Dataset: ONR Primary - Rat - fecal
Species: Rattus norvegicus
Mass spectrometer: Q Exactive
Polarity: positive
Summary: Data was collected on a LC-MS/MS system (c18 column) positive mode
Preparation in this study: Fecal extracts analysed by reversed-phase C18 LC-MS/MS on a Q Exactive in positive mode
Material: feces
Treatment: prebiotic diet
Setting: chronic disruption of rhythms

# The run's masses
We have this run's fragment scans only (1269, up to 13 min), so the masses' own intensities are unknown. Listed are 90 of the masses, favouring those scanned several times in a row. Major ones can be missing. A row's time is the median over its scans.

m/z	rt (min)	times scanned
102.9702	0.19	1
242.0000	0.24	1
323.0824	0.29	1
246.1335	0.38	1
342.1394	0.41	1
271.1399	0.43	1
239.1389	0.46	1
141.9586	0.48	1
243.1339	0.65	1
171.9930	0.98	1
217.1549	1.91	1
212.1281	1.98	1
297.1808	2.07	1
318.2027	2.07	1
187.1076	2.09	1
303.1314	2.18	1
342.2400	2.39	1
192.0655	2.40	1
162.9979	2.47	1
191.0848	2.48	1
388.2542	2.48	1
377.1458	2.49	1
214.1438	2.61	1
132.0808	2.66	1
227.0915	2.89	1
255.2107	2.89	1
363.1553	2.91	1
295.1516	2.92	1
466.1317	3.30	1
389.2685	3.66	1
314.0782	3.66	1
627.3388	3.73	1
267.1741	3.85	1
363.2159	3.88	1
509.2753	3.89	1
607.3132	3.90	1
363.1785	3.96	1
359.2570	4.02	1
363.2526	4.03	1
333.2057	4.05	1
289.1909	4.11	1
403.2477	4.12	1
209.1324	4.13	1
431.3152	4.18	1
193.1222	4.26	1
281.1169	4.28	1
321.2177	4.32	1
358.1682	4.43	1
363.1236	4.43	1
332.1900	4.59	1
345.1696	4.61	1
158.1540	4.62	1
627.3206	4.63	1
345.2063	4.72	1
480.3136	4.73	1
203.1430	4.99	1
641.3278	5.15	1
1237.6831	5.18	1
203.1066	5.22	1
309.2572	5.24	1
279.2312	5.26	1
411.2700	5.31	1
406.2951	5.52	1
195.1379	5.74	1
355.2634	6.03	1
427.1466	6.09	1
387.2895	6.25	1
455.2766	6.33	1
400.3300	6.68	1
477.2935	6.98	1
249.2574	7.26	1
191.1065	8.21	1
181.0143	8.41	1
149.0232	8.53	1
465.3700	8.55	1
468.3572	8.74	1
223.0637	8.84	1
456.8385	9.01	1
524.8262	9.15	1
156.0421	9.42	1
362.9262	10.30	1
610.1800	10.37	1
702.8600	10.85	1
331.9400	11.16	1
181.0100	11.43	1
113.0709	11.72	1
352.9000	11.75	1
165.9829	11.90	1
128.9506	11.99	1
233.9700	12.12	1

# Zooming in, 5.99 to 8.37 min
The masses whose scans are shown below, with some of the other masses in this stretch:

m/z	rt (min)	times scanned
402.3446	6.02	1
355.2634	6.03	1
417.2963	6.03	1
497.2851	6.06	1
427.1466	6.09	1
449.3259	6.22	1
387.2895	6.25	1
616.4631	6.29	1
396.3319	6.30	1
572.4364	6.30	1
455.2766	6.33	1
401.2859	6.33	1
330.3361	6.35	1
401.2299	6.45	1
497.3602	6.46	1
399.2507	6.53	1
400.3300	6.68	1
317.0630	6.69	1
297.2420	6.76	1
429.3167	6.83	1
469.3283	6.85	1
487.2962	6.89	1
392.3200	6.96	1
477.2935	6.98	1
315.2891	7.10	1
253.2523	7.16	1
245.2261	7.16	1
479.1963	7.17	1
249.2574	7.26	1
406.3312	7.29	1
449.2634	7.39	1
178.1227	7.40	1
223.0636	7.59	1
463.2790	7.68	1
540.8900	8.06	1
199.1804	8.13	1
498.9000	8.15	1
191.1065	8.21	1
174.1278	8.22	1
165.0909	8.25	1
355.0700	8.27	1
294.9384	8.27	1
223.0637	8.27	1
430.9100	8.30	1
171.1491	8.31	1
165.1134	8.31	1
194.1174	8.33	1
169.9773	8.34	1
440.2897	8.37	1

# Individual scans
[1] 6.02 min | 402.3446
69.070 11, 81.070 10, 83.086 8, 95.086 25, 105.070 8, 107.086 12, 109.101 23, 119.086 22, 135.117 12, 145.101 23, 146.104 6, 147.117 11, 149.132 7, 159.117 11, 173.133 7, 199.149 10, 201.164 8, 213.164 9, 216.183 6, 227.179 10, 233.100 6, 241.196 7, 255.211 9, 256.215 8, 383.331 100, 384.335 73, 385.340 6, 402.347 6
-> Ion formula C27H45O2+; adduct and structure open. The selected precursor is its M+1 isotope peak.

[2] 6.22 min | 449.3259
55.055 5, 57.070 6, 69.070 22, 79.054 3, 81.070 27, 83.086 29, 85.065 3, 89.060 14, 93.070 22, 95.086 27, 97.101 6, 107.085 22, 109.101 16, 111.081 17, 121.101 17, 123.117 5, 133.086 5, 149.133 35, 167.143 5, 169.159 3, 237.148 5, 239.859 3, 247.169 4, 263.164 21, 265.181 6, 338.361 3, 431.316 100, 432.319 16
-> Ion formula C27H45O5+; adduct and structure open.
Annotated peaks: 431.316 C27H43O4+ loss of H2O | 265.181 C16H25O3+ loss of C11H20O2 | 263.164 C16H23O3+ loss of C11H22O2 | 247.169 C16H23O2+ | 237.148 C14H21O3+ | 167.143 C11H19O+ | 149.133 C11H17+ | 123.117 C9H15+ | 121.101 C9H13+ | 111.081 C7H11O+ | 109.101 C8H13+ | 107.085 C8H11+ | 97.101 C7H13+ | 95.086 C7H11+ | 93.070 C7H9+ | 83.086 C6H11+ | 81.070 C6H9+ | 69.070 C5H9+ | 57.070 C4H9+ | 55.055 C4H7+

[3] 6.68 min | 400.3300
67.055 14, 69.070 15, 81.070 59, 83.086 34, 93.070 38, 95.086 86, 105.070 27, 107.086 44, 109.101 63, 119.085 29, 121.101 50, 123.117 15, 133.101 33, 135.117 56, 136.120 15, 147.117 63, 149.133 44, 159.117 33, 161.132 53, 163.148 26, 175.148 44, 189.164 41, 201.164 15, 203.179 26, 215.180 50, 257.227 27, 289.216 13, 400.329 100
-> Small ions: 163.148 C12H19+, 161.132 C12H17+, 159.117 C12H15+, 149.133 C11H17+, 147.117 C11H15+, 135.117 C10H15+, 133.101 C10H13+, 123.117 C9H15+, 121.101 C9H13+, 119.085 C9H11+, 109.101 C8H13+, 107.086 C8H11+, 105.070 C8H9+, 95.086 C7H11+, 93.070 C7H9+, 83.086 C6H11+, 81.070 C6H9+, 69.070 C5H9+, 67.055 C5H7+. Formula: undetermined. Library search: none.

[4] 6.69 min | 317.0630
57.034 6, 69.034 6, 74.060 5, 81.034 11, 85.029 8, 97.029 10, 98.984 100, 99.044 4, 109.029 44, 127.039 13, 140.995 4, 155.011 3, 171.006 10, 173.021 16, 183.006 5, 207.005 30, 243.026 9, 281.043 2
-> Ion formula C9H18O10P+; adduct and structure open.
Annotated peaks: 243.026 C6H12O8P+ loss of C3H6O2 | 207.005 C6H8O6P+ | 183.006 C4H8O6P+ loss of C5H10O4 | 173.021 C3H10O6P+ loss of C6H8O4 | 171.006 C3H8O6P+ loss of C6H10O4 | 140.995 C2H6O5P+ loss of C7H12O5 | 127.039 C6H7O3+ | 109.029 C6H5O2+ | 99.044 C5H7O2+ | 98.984 H4O4P+ | 97.029 C5H5O2+ | 85.029 C4H5O2+ | 81.034 C5H5O+ | 69.034 C4H5O+ | 57.034 C3H5O+

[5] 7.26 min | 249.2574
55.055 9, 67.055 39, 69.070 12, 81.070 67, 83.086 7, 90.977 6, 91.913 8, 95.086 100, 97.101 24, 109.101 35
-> Ion formula C18H33+; adduct and structure open.
Annotated peaks: 109.101 C8H13+ loss of C10H20 | 97.101 C7H13+ loss of C11H20 | 95.086 C7H11+ loss of C11H22 | 83.086 C6H11+ loss of C12H22 | 81.070 C6H9+ loss of C12H24 | 69.070 C5H9+ loss of C13H24 | 67.055 C5H7+ loss of C13H26 | 55.055 C4H7+ loss of C14H26

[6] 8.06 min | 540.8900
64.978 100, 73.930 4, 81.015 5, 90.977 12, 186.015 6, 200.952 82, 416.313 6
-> Reads as inorganic or metal-containing ion.

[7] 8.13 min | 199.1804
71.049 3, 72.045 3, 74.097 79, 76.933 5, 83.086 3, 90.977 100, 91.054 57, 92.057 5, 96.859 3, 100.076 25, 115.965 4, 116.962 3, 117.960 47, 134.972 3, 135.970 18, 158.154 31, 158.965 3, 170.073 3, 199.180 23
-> Ion formula probably C11H23N2O+. Class: Organic carbonic acids and derivatives.
Annotated peaks: 199.180 C11H23N2O+ (precursor) | 158.154 C9H20NO+ loss of C2H3N | 100.076 C5H10NO+ loss of C6H13N | 91.054 C7H7+ | 74.097 C4H12N+ loss of C7H11NO

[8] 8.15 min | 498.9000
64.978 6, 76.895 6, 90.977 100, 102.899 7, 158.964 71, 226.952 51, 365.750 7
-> Reads as salt cluster ion.

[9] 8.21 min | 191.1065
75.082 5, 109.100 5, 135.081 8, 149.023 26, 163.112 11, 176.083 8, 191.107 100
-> Ion formula probably C12H15O2+.
Annotated peaks: 191.107 C12H15O2+ (precursor) | 176.083 C11H12O2+• | 163.112 C11H15O+ loss of CO | 135.081 C9H11O+ loss of C3H4O | 75.082 C4H11O+ loss of C8H4O
Structure candidates for C12H14O2 [M+H]+, most likely first: 4,8-dimethyl-2,3,6,7-tetrahydrofuro[2,3-f][1]benzofuran, Cc1c2c(c(C)c3c1OCC3)OCC2, p=0.35 | 2,4,6,7-tetramethyl-1-benzofuran-3-one, Cc1cc(C)c2c(c1C)OC(C)C2=O, p=0.04 | something else, p=0.61

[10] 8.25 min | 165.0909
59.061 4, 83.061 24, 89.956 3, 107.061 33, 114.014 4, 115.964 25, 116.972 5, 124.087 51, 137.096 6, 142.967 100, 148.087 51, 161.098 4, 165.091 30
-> Ion formula probably C10H13O2+. Possibly formed in the source. Much of the strong signal is not assigned to this ion.

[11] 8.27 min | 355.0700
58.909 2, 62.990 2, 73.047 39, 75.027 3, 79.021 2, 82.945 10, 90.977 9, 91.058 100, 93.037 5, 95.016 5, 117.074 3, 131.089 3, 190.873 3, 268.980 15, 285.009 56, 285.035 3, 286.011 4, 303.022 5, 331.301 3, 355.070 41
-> Reads as siloxane background ion.

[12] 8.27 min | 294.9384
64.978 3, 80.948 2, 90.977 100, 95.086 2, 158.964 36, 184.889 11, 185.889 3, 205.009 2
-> Reads as salt cluster ion.

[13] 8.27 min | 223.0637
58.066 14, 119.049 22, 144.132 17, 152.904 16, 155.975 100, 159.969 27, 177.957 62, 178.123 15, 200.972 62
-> Reads as inorganic or metal-containing ion.

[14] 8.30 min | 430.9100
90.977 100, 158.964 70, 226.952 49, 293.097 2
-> Reads as salt cluster ion.

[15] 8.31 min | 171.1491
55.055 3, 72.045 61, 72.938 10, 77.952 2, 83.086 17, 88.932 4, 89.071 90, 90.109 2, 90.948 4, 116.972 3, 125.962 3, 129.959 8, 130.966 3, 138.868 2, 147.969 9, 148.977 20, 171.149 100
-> Tentatively 3-Cyclohexyl-1,1-dimethylurea, CN(C)C(=O)NC1CCCCC1 (C9H18N2O, [M+H]+).
Annotated peaks: 171.149 C9H19N2O+ (precursor) | 89.071 C3H9N2O+ loss of C6H10 | 83.086 C6H11+ loss of C3H8N2O | 72.045 C3H6NO+ loss of C6H13N
Structure candidates for C9H18N2O [M+H]+, most likely first: 3-Cyclohexyl-1,1-dimethylurea, CN(C)C(=O)NC1CCCCC1, p=0.59 | something else, p=0.41

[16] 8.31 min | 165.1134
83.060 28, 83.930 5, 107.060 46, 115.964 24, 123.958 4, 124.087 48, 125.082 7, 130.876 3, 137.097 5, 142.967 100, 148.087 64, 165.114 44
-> Ion formula probably C8H13N4+.
Annotated peaks: 165.114 C8H13N4+ (precursor) | 148.087 C8H10N3+ loss of NH3 | 125.082 C5H9N4+ loss of C3H4 | 124.087 C6H10N3+ loss of C2H3N | 107.060 C6H7N2+ loss of C2H6N2 | 83.060 C4H7N2+ loss of C4H6N2

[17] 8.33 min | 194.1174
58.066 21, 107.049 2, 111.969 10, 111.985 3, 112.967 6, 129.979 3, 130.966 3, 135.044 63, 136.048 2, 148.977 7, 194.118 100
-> Ion C11H16NO2+, likely [M]+ of C11H16NO2; structure open.
Annotated peaks: 194.118 C11H16NO2+ (precursor) | 135.044 C8H7O2+ loss of C3H9N | 58.066 C3H8N+ loss of C8H8O2
Structure candidates for C11H16NO2 [M]+, most likely first: (4-carboxyphenyl)methyl-trimethylazanium, C[N+](C)(C)Cc1ccc(C(=O)O)cc1, p=0.53 | something else, p=0.47

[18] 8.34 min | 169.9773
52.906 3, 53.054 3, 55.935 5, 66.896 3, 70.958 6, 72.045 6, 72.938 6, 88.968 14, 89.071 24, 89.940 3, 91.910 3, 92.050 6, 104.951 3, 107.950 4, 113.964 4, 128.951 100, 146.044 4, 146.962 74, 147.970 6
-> Reads as inorganic or metal-containing ion.

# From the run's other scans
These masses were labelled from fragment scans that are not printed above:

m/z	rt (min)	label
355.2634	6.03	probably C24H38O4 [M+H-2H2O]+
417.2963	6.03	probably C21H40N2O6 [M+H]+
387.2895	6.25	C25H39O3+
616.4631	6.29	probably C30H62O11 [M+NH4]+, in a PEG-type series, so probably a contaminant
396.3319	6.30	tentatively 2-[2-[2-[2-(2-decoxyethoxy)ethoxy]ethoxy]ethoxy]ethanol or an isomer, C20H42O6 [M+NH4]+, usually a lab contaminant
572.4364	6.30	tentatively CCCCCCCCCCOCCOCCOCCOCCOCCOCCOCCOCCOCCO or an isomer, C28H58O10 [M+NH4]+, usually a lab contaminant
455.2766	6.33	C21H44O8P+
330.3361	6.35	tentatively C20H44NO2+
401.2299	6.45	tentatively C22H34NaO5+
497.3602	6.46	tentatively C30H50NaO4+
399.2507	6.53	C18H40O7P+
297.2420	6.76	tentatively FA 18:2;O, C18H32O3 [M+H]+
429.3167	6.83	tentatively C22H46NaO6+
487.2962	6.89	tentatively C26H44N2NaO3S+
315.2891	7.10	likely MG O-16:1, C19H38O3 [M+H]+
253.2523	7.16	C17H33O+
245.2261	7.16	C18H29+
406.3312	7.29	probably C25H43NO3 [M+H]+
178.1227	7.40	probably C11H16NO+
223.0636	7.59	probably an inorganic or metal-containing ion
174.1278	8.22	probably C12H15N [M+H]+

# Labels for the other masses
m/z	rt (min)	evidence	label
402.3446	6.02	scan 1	perhaps an isotope peak of C27H45O2+
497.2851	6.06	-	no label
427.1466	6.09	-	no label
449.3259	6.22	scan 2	C27H45O5+
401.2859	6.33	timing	probably [M+Na]+ of the molecule that gives 396.3319 (C20H42O6), usually a lab contaminant
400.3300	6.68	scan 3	no label
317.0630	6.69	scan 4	C9H18O10P+
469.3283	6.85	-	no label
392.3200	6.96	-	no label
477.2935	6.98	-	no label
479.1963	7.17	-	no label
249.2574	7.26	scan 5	C18H33+
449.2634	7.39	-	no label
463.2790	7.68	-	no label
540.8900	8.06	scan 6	probably an inorganic or metal-containing ion
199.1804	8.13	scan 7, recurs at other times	tentatively C11H23N2O+ (perhaps background, or a peak's tail)
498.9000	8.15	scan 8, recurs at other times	probably a salt cluster ion (perhaps background, or a peak's tail)
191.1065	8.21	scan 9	tentatively C12H15O2+
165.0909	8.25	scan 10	tentatively C10H13O2+ (the spectrum may be mixed)
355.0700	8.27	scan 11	probably a siloxane background ion
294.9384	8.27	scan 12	probably a salt cluster ion
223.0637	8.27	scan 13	probably an inorganic or metal-containing ion
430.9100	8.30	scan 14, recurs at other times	probably a salt cluster ion (perhaps background, or a peak's tail)
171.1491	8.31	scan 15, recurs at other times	tentatively 3-Cyclohexyl-1,1-dimethylurea, C9H18N2O [M+H]+ (perhaps background, or a peak's tail)
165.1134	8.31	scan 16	tentatively C8H13N4+
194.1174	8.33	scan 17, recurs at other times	probably C11H16NO2 [M]+ (perhaps background, or a peak's tail)
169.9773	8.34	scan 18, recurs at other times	probably an inorganic or metal-containing ion (perhaps background, or a peak's tail)
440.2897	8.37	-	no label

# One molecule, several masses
- At 6.30 min, 2 masses probably come from one molecule, tentatively 2-[2-[2-[2-(2-decoxyethoxy)ethoxy]ethoxy]ethoxy]ethanol or an isomer (C20H42O6), usually a lab contaminant: 396.3319 [M+NH4]+ and 401.2859 [M+Na]+.